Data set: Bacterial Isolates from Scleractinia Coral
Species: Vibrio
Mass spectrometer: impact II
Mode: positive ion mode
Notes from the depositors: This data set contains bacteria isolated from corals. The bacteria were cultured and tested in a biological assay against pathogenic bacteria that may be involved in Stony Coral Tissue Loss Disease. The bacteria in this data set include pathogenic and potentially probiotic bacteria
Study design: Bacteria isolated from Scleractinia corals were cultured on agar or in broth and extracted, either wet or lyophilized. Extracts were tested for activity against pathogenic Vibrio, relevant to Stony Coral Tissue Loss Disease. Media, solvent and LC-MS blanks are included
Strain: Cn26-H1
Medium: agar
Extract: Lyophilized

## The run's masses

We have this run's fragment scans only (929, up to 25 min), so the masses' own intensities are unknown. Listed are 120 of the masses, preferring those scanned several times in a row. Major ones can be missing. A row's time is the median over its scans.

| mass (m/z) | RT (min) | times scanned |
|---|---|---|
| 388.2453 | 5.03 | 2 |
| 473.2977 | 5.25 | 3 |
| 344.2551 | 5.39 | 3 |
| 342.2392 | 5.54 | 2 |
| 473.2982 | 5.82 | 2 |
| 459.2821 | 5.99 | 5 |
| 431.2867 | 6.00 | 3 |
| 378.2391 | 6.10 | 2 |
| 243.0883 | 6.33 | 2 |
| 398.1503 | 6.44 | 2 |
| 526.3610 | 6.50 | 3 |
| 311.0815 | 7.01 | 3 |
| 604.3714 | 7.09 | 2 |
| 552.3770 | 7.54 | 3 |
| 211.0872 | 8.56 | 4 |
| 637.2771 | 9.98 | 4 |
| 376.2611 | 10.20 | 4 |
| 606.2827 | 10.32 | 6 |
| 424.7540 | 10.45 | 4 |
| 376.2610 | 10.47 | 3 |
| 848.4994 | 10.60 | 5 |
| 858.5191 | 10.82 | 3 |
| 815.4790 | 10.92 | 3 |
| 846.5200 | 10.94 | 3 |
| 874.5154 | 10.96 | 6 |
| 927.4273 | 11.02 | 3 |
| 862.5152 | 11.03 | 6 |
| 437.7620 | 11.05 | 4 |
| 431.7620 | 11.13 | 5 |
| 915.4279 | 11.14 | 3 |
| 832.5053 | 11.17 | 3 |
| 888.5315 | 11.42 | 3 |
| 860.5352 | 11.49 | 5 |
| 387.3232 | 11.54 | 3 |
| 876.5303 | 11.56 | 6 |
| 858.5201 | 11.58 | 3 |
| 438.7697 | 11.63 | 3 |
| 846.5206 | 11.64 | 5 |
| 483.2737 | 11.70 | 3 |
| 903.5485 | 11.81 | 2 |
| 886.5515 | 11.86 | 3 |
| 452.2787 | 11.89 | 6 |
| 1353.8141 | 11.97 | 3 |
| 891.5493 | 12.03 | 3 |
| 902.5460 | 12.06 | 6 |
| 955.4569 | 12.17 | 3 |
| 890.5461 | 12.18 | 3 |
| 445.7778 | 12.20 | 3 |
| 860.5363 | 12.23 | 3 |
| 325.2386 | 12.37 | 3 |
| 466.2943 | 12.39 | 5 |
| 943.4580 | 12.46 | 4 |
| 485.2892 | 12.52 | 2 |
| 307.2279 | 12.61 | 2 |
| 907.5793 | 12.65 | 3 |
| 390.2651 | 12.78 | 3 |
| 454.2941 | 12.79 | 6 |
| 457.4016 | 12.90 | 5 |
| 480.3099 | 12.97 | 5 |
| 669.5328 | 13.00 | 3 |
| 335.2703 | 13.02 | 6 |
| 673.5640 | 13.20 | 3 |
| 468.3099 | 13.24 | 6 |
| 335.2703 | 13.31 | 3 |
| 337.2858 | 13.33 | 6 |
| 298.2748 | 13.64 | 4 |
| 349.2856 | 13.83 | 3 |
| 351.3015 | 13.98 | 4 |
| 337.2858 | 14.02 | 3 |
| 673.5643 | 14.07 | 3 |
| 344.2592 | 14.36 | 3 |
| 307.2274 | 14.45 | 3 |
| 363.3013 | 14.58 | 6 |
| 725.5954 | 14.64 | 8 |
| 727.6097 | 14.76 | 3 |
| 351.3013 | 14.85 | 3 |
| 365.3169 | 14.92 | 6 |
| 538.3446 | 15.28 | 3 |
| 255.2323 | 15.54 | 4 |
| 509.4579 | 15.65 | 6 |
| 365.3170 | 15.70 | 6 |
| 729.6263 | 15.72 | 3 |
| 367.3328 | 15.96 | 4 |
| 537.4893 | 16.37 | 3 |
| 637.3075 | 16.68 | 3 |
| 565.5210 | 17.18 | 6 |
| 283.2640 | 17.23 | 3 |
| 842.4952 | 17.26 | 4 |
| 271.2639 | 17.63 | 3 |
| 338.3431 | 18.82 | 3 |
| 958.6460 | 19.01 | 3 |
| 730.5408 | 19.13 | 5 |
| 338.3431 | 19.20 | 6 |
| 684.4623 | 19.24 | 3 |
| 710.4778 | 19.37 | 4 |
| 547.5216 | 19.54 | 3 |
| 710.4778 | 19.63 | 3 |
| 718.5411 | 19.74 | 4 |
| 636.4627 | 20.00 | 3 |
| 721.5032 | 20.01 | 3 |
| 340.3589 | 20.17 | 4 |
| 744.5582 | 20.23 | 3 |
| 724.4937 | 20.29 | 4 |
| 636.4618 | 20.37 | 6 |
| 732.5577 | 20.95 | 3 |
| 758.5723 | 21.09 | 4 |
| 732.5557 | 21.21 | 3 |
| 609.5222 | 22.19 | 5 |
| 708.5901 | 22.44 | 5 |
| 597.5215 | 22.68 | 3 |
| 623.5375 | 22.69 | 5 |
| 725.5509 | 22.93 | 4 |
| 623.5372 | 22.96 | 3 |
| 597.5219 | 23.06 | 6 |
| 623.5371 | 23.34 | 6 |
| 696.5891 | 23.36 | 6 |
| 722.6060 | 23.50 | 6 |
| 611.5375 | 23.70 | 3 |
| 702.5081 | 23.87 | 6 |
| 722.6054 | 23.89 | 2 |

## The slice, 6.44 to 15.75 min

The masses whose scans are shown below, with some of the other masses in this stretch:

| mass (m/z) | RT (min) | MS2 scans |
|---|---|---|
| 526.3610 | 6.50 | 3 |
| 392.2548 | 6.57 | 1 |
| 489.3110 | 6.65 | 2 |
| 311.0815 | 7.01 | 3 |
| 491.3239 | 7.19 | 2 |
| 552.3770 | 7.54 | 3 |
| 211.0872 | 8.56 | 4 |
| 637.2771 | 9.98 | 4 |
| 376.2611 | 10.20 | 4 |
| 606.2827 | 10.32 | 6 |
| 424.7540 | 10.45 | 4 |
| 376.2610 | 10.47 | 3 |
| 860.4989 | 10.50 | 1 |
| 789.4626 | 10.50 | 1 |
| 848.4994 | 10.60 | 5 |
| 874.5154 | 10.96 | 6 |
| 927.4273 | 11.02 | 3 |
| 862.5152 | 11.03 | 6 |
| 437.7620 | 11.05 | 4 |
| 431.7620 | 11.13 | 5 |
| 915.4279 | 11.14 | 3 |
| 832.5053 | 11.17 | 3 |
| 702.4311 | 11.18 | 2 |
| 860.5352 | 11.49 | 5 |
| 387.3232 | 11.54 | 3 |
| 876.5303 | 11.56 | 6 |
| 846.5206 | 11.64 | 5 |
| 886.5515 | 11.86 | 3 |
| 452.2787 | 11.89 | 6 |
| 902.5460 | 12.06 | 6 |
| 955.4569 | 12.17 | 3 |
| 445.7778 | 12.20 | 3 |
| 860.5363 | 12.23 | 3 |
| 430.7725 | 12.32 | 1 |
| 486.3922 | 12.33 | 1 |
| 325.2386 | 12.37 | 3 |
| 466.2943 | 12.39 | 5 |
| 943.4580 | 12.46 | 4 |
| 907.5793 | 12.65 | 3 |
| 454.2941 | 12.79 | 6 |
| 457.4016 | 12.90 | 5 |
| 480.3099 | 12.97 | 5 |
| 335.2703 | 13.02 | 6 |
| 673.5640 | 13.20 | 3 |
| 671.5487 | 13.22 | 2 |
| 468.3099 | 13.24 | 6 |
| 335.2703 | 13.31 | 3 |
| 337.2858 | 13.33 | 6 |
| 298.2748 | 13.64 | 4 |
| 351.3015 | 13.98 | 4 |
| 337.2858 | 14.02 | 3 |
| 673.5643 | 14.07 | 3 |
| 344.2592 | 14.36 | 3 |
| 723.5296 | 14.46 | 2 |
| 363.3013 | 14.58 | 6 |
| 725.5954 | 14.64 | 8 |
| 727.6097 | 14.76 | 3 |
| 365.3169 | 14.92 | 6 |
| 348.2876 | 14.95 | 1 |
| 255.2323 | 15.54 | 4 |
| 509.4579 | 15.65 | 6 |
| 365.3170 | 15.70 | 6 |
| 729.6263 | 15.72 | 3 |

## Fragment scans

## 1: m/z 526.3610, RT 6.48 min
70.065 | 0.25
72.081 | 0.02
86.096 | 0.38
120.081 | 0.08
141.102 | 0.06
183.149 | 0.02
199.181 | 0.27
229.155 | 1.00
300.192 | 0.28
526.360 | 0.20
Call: C26H48N5O6+; most likely C26H47N5O6 as [M+H]+. No structure assigned. Estimated probability 0.98. Class: Polypeptides.

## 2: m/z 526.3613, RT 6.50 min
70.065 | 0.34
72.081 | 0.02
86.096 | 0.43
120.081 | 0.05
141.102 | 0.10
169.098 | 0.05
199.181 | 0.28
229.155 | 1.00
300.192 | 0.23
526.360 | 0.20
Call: C26H48N5O6+; most likely C26H47N5O6 as [M+H]+. No structure assigned. Estimated probability 0.98. Class: Polypeptides.

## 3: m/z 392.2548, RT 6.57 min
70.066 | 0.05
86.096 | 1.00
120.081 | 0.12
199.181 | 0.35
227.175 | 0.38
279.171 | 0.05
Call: Peaks explained: 279.171 C15H23N2O3+, 227.175 C12H23N2O2+, 199.181 C11H23N2O+, 120.081 C8H10N+, 86.096 C5H12N+, 70.066 C4H8N+. [M+H]+ of C21H33N3O4; a weak lead is Leu-Leu-Phe, CC(C)CC(N)C(=O)NC(CC(C)C)C(=O)NC(Cc1ccccc1)C(=O)O or something close to it. Estimated probability 0.52. Class: Polypeptides.
Chance of each structure for C21H33N3O4 [M+H]+:
Leu-Leu-Phe, CC(C)CC(N)C(=O)NC(CC(C)C)C(=O)NC(Cc1ccccc1)C(=O)O (0.21)
Ile-Leu-Phe, CCC(C)C(N)C(=O)NC(CC(C)C)C(=O)NC(Cc1ccccc1)C(=O)O (0.05)
Leu-Ile-Phe, CCC(C)C(NC(=O)C(N)CC(C)C)C(=O)NC(Cc1ccccc1)C(=O)O (0.05)
Ile-Ile-Phe, CCC(C)C(N)C(=O)NC(C(=O)NC(Cc1ccccc1)C(=O)O)C(C)CC (0.04)
other (0.65)

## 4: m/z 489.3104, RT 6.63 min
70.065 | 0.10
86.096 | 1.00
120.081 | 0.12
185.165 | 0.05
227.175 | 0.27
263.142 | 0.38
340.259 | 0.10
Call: Small ions: 120.081 C8H10N+, 86.096 C5H12N+, 70.065 C4H8N+. Ranked ion formulas (unconfirmed): C24H46N2O6P+ 0.08.

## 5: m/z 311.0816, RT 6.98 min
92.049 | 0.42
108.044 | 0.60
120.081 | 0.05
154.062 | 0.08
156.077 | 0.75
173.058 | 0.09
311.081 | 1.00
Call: Putatively Sulfadimethoxine (C12H14N4O4S, [M+H]+): COc1cc(NS(=O)(=O)c2ccc(N)cc2)nc(OC)n1. Class: Benzenoids > Benzene and substituted derivatives.

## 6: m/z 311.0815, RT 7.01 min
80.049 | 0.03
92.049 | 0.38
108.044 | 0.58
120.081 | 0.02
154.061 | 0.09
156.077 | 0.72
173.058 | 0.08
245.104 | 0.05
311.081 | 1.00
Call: Sulfadimethoxine, C12H14N4O4S, [M+H]+, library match (level 2). SMILES COc1cc(NS(=O)(=O)c2ccc(N)cc2)nc(OC)n1. Class: Benzenoids / Benzene and substituted derivatives.

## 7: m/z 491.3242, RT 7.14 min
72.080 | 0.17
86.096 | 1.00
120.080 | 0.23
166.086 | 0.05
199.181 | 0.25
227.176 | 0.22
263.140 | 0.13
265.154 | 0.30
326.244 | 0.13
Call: Assigned product ions: 265.154 C14H21N2O3+, 199.181 C11H23N2O+, 120.080 C8H10N+, 86.096 C5H12N+. C26H43N4O5+; most likely C26H42N4O5 as [M+H]+. No structure assigned. Estimated probability 1.00. Class: Polypeptides.
Chance of each structure for C26H42N4O5 [M+H]+:
CC(C)CC(N)C(=O)NC(CC(C)C)C(=O)NC(C(=O)NC(Cc1ccccc1)C(=O)O)C(C)C (0.13)
CCC(C)C(NC(=O)C(N)CC(C)C)C(=O)NC(C(=O)NC(Cc1ccccc1)C(=O)O)C(C)C (in silico) (0.03)
other (0.84)

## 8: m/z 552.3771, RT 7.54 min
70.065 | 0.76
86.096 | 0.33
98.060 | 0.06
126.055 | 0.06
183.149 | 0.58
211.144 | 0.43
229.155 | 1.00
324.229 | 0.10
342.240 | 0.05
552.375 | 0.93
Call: C28H50N5O6+; most likely C28H49N5O6 as [M+H]+. No structure assigned. Estimated probability 0.99. Class: Carboxylic acids and derivatives.
Chance of each structure for C28H49N5O6 [M+H]+:
CC(C)CC(N)C(=O)N1CCCC1C(=O)NC(CC(C)C)C(=O)N1CCCC1C(=O)NC(CC(C)C)C(=O)O (0.22)
CCC(C)C(N)C(=O)N1CCCC1C(=O)NC(C(=O)N1CCCC1C(=O)NC(C(=O)O)C(C)CC)C(C)CC (in silico) (0.14)
other (0.64)

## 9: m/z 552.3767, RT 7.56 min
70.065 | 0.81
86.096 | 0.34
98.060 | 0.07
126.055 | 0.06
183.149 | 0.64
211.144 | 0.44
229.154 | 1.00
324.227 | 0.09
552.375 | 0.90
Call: Assigned ions: 229.154 C11H21N2O3+, 70.065 C4H8N+. C28H50N5O6+; most likely C28H49N5O6 as [M+H]+. No structure assigned. Estimated probability 0.99. Class: Carboxylic acids and derivatives.
Chance of each structure for C28H49N5O6 [M+H]+:
CC(C)CC(N)C(=O)N1CCCC1C(=O)NC(CC(C)C)C(=O)N1CCCC1C(=O)NC(CC(C)C)C(=O)O (0.22)
CCC(C)C(N)C(=O)N1CCCC1C(=O)NC(C(=O)N1CCCC1C(=O)NC(C(=O)O)C(C)CC)C(C)CC (in silico) (0.14)
other (0.64)

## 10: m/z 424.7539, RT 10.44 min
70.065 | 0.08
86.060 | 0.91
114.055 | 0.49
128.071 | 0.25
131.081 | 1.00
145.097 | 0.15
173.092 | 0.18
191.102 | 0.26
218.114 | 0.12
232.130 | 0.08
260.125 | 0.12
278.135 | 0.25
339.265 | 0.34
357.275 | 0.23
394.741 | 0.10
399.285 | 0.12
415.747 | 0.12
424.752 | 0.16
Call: Small ions: 173.092 C7H13N2O3+, 131.081 C5H11N2O2+, 128.071 C6H10NO2+, 114.055 C5H8NO2+, 86.060 C4H8NO+.

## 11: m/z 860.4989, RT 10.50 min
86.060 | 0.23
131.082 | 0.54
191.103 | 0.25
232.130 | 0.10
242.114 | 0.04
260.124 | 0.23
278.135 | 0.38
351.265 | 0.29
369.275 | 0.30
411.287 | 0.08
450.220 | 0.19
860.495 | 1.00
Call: Fragment formulas: 351.265 C20H35N2O3+, 131.082 C5H11N2O2+, 86.060 C4H8NO+. Best ion formula, uncertain: C39H70N7O14+. Estimated probability 0.69.

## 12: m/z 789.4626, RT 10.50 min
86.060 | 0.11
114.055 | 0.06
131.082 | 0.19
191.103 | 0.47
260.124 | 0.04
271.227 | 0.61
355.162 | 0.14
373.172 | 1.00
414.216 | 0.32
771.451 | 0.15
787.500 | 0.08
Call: Mass differences fit H2O to 771.451. Small ions: 114.055 C5H8NO2+, 86.060 C4H8NO+.

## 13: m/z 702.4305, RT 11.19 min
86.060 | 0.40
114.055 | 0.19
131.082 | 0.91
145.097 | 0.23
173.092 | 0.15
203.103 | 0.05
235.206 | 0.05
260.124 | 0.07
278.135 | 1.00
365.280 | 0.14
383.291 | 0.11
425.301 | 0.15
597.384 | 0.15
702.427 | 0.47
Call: C33H60N5O11+; most likely C33H59N5O11 as [M+H]+. No structure assigned. Estimated probability 0.82.

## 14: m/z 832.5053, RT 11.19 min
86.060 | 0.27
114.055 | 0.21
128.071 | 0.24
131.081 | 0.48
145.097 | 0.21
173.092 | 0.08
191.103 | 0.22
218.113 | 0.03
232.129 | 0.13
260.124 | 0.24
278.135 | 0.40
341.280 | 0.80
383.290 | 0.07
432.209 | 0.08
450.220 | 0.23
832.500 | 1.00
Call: [M+H]+ of C38H69N7O13; probably CCCCCCCCCCCCCC(=O)NC(CCCN(O)C(C)=O)C(=O)NC(CCCN(O)C(C)=O)C(=O)NC(CO)C(=O)NC(CCCN(O)C(C)=O)C(=O)O or a near isomer. Estimated probability 0.77. Class: Carboxylic acids and derivatives.

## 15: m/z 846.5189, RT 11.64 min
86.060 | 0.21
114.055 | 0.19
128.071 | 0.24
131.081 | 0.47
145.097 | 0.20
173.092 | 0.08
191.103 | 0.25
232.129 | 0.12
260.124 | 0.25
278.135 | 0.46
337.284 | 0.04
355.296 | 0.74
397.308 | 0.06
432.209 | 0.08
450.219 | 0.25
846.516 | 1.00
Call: Peaks explained: 355.296 C20H39N2O3+, 131.081 C5H11N2O2+. C39H72N7O13+; most likely C39H71N7O13 as [M+H]+. No structure assigned. Estimated probability 0.80. Class: Carboxylic acids and derivatives.
Chance of each structure for C39H71N7O13 [M+H]+:
CCCCCCCCCCCCCCC(=O)NC(CCCN(O)C(C)=O)C(=O)NC(CCCN(O)C(C)=O)C(=O)NC(CO)C(=O)NC(CCCN(O)C(C)=O)C(=O)O (in silico) (0.11)
CC(=O)N(O)CCCC(NC(=O)C(CO)NC(=O)C(CCCN(O)C(C)=O)NC(=O)C(CCCN(O)C(C)=O)NC(=O)CCCCCCCCCCCC(C)C)C(=O)O (in silico) (0.06)
CCC(C)CCCCCCCCCCC(=O)NC(CCCN(O)C(C)=O)C(=O)NC(CCCN(O)C(C)=O)C(=O)NC(CO)C(=O)NC(CCCN(O)C(C)=O)C(=O)O (in silico) (0.03)
other (0.80)

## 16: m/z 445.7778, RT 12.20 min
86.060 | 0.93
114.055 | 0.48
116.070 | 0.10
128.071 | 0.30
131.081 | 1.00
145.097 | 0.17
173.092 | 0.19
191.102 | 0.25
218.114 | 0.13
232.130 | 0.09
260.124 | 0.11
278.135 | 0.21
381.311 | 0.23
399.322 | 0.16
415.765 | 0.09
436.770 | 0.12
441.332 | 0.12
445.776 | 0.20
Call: Small ions: 145.097 C6H13N2O2+, 131.081 C5H11N2O2+, 128.071 C6H10NO2+, 114.055 C5H8NO2+, 86.060 C4H8NO+.

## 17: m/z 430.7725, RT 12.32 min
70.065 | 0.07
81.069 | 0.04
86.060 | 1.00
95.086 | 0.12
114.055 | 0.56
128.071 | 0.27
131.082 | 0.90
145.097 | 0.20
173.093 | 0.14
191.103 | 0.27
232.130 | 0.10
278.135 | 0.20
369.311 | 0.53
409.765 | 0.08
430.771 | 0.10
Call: Small ions: 145.097 C6H13N2O2+, 131.082 C5H11N2O2+, 128.071 C6H10NO2+, 114.055 C5H8NO2+, 86.060 C4H8NO+.

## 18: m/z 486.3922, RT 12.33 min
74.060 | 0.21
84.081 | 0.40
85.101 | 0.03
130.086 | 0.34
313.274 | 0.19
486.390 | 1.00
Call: Peaks explained: 130.086 C6H12NO2+, 84.081 C5H10N+, 74.060 C3H8NO+. C26H52N3O5+; most likely C26H51N3O5 as [M+H]+. No structure assigned. Estimated probability 0.72.
Chance of each structure for C26H51N3O5 [M+H]+:
CCCCCCCCCCCCCCCC(=O)NC(C(=O)NC(CCCCN)C(=O)O)C(C)O (in silico) (0.10)
CCCCCCCCCCCCCCCC(=O)NC(CCCCN)C(=O)NC(C(=O)O)C(C)O (0.09)
CC(C)CCCCCCCCCCCCC(=O)NC(C(=O)NC(CCCCN)C(=O)O)C(C)O (in silico) (0.04)
CCCCCCCCCCCCCCCC(=O)NC(CCCCN)C(=O)OC(=O)C(N)C(C)O (0.03)
other (0.74)

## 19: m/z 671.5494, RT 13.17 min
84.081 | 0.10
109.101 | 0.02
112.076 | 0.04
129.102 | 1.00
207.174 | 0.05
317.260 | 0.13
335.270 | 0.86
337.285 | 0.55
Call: Small ions: 129.102 C6H13N2O+, 84.081 C5H10N+. Ranked ion formulas (unconfirmed): C38H76N2O5P+ 0.21.

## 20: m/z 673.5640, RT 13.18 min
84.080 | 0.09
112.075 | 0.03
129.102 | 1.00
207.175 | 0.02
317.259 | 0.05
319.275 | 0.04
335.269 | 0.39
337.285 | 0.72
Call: Best ion formula, uncertain: C40H73N4O4+. Estimated probability 0.74. Class: Carboxylic acids and derivatives.

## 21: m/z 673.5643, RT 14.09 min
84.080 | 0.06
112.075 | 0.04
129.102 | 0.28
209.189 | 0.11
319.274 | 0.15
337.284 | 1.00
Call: Fragments: 337.284 C20H37N2O2+, 319.274 C20H35N2O+, 129.102 C6H13N2O+. Best ion formula, uncertain: C40H73N4O4+. Estimated probability 0.74. Class: Carboxylic acids and derivatives.

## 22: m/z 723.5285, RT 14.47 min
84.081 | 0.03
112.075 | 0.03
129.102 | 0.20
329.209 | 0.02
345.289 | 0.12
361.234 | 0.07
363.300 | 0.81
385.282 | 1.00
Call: Ranked ion formulas (unconfirmed): C39H71N4O8+ 0.11; C37H76N2O9P+ 0.09.

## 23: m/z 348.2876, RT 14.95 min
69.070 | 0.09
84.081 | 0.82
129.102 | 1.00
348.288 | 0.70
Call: Ion formula C20H39NNaO2+; adduct and structure open. Another ion of the same compound would help confirm this.

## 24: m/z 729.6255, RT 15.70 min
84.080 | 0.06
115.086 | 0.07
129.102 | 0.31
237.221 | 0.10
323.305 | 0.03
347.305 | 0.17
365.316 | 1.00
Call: The ion at 365.316 would be the monomer if this is a proton-bound dimer. Small ions: 115.086 C5H11N2O+, 84.080 C5H10N+.

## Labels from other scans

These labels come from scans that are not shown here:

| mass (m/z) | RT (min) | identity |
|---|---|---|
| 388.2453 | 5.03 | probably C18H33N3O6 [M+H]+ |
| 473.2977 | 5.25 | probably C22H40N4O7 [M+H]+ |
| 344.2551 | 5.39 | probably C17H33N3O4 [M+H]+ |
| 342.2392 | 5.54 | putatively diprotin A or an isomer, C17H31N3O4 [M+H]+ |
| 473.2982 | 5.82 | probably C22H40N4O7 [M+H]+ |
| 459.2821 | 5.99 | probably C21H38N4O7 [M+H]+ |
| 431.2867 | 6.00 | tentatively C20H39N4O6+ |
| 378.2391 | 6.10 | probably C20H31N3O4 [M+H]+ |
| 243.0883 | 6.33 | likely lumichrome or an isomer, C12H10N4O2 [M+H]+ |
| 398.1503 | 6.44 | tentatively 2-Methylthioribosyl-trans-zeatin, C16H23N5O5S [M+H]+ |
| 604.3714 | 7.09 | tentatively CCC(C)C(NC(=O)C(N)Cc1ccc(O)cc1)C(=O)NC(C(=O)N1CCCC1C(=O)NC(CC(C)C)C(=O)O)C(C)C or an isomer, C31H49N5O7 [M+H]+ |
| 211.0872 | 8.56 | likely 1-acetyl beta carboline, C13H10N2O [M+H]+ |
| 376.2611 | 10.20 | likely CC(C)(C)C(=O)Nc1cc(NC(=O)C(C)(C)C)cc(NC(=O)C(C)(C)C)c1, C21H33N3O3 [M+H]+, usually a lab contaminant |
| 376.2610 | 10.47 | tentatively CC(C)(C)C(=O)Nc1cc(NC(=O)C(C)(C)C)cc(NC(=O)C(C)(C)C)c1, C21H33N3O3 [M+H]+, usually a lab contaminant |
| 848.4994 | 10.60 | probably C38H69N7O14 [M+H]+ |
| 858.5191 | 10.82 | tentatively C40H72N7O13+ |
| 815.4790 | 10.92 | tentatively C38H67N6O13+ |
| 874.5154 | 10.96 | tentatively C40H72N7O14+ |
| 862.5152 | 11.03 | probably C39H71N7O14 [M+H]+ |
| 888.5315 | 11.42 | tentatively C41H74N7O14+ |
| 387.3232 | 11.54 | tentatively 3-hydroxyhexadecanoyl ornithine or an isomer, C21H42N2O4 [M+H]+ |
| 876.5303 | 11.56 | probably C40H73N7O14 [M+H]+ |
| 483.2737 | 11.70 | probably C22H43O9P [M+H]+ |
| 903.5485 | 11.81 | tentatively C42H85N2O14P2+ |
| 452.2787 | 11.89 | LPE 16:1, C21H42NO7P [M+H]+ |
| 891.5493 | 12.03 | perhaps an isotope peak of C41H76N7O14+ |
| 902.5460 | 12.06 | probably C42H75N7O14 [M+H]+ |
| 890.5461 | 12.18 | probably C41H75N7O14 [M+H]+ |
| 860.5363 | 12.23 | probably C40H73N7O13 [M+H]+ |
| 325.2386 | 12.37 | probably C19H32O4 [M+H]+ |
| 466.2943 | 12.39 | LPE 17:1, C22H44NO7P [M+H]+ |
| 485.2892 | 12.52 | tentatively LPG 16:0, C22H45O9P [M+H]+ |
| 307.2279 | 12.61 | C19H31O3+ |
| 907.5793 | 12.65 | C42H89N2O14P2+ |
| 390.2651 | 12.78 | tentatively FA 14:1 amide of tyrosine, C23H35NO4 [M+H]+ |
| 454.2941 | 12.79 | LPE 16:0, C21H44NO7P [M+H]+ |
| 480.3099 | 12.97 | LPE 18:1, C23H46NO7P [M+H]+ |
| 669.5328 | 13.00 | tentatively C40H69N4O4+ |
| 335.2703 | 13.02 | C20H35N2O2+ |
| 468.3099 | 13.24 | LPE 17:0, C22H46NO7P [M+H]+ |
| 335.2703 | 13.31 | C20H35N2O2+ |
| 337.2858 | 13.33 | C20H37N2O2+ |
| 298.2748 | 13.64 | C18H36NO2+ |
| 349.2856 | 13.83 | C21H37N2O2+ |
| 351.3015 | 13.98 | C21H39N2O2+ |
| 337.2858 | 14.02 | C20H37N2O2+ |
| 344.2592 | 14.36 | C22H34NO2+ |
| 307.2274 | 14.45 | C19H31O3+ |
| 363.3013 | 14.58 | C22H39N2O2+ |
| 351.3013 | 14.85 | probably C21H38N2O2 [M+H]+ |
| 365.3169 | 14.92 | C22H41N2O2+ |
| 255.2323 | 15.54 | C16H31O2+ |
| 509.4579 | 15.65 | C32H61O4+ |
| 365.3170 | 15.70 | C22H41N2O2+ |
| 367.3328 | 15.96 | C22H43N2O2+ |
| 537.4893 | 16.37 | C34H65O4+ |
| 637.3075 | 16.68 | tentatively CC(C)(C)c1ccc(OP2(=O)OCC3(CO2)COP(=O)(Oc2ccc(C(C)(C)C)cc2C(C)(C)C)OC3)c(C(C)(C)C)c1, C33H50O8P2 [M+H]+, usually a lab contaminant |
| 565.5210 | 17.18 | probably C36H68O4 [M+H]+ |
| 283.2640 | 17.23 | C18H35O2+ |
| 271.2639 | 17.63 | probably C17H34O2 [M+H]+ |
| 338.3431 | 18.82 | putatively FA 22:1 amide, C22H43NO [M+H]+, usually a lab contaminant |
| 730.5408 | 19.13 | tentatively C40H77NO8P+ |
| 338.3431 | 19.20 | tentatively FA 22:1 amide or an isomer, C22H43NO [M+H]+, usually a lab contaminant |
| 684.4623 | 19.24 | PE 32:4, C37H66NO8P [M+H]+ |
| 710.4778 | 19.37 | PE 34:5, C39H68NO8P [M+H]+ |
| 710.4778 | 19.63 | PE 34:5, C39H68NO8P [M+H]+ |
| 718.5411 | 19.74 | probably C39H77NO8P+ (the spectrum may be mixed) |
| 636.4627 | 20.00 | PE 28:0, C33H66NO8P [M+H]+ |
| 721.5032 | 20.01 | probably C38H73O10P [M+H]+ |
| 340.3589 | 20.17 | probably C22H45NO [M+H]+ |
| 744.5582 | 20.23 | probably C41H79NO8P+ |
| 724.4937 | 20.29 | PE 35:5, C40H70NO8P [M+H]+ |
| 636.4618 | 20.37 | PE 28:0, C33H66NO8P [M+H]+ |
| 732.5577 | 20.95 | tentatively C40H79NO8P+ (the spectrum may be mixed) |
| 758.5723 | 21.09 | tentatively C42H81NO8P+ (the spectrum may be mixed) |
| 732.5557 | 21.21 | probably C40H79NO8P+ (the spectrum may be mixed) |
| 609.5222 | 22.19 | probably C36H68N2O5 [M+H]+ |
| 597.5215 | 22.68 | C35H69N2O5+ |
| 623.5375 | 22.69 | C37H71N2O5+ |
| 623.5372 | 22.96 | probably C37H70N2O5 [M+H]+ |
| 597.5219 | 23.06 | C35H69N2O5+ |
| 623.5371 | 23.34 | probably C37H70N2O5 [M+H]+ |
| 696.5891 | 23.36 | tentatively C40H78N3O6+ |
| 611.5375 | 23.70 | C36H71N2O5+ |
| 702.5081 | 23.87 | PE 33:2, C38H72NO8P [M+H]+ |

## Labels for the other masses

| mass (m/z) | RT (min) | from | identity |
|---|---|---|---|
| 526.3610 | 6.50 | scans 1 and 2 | probably C26H47N5O6 [M+H]+ |
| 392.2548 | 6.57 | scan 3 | tentatively Leu-Leu-Phe or an isomer, C21H33N3O4 [M+H]+ |
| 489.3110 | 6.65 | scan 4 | unassigned |
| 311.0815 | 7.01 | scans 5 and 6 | putatively Sulfadimethoxine, C12H14N4O4S [M+H]+, often an added standard |
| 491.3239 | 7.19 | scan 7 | probably C26H42N4O5 [M+H]+ |
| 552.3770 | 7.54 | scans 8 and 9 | probably C28H49N5O6 [M+H]+ |
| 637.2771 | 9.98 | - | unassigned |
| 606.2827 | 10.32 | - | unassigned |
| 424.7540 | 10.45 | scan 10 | unassigned |
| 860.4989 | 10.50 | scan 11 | tentatively C39H70N7O14+ |
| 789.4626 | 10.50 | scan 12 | unassigned |
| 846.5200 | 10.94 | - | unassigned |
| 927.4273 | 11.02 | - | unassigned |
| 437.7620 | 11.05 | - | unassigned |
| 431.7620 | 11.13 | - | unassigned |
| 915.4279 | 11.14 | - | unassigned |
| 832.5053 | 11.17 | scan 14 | likely CCCCCCCCCCCCCC(=O)NC(CCCN(O)C(C)=O)C(=O)NC(CCCN(O)C(C)=O)C(=O)NC(CO)C(=O)NC(CCCN(O)C(C)=O)C(=O)O or an isomer, C38H69N7O13 [M+H]+ |
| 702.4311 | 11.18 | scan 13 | probably C33H59N5O11 [M+H]+ |
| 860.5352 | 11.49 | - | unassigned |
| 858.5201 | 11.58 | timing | probably [M+H-H2O]+ of the molecule that gives 876.5303 (C40H73N7O14) |
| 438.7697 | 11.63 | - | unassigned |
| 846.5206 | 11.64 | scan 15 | probably C39H71N7O13 [M+H]+ |
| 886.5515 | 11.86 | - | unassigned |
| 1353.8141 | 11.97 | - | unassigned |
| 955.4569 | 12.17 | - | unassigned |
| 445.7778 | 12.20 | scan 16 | unassigned |
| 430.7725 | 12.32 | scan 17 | unassigned |
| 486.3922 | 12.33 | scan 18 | probably C26H51N3O5 [M+H]+ |
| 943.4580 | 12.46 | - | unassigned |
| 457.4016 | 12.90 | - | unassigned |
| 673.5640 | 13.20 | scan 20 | tentatively C40H73N4O4+ |
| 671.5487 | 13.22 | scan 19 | unassigned |
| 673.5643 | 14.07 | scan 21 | tentatively C40H73N4O4+ |
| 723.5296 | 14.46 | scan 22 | unassigned |
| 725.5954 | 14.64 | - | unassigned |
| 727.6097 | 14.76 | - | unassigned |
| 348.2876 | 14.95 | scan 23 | probably C20H39NNaO2+ |
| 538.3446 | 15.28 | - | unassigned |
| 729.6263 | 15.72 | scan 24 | unassigned |
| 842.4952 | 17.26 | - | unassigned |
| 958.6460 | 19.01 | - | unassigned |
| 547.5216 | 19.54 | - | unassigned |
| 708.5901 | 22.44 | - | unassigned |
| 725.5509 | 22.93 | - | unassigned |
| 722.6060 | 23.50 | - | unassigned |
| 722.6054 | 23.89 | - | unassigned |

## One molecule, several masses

- At 11.56 min, 2 masses probably come from one molecule, C40H73N7O14: 876.5303 [M+H]+ and 858.5201 [M+H-H2O]+.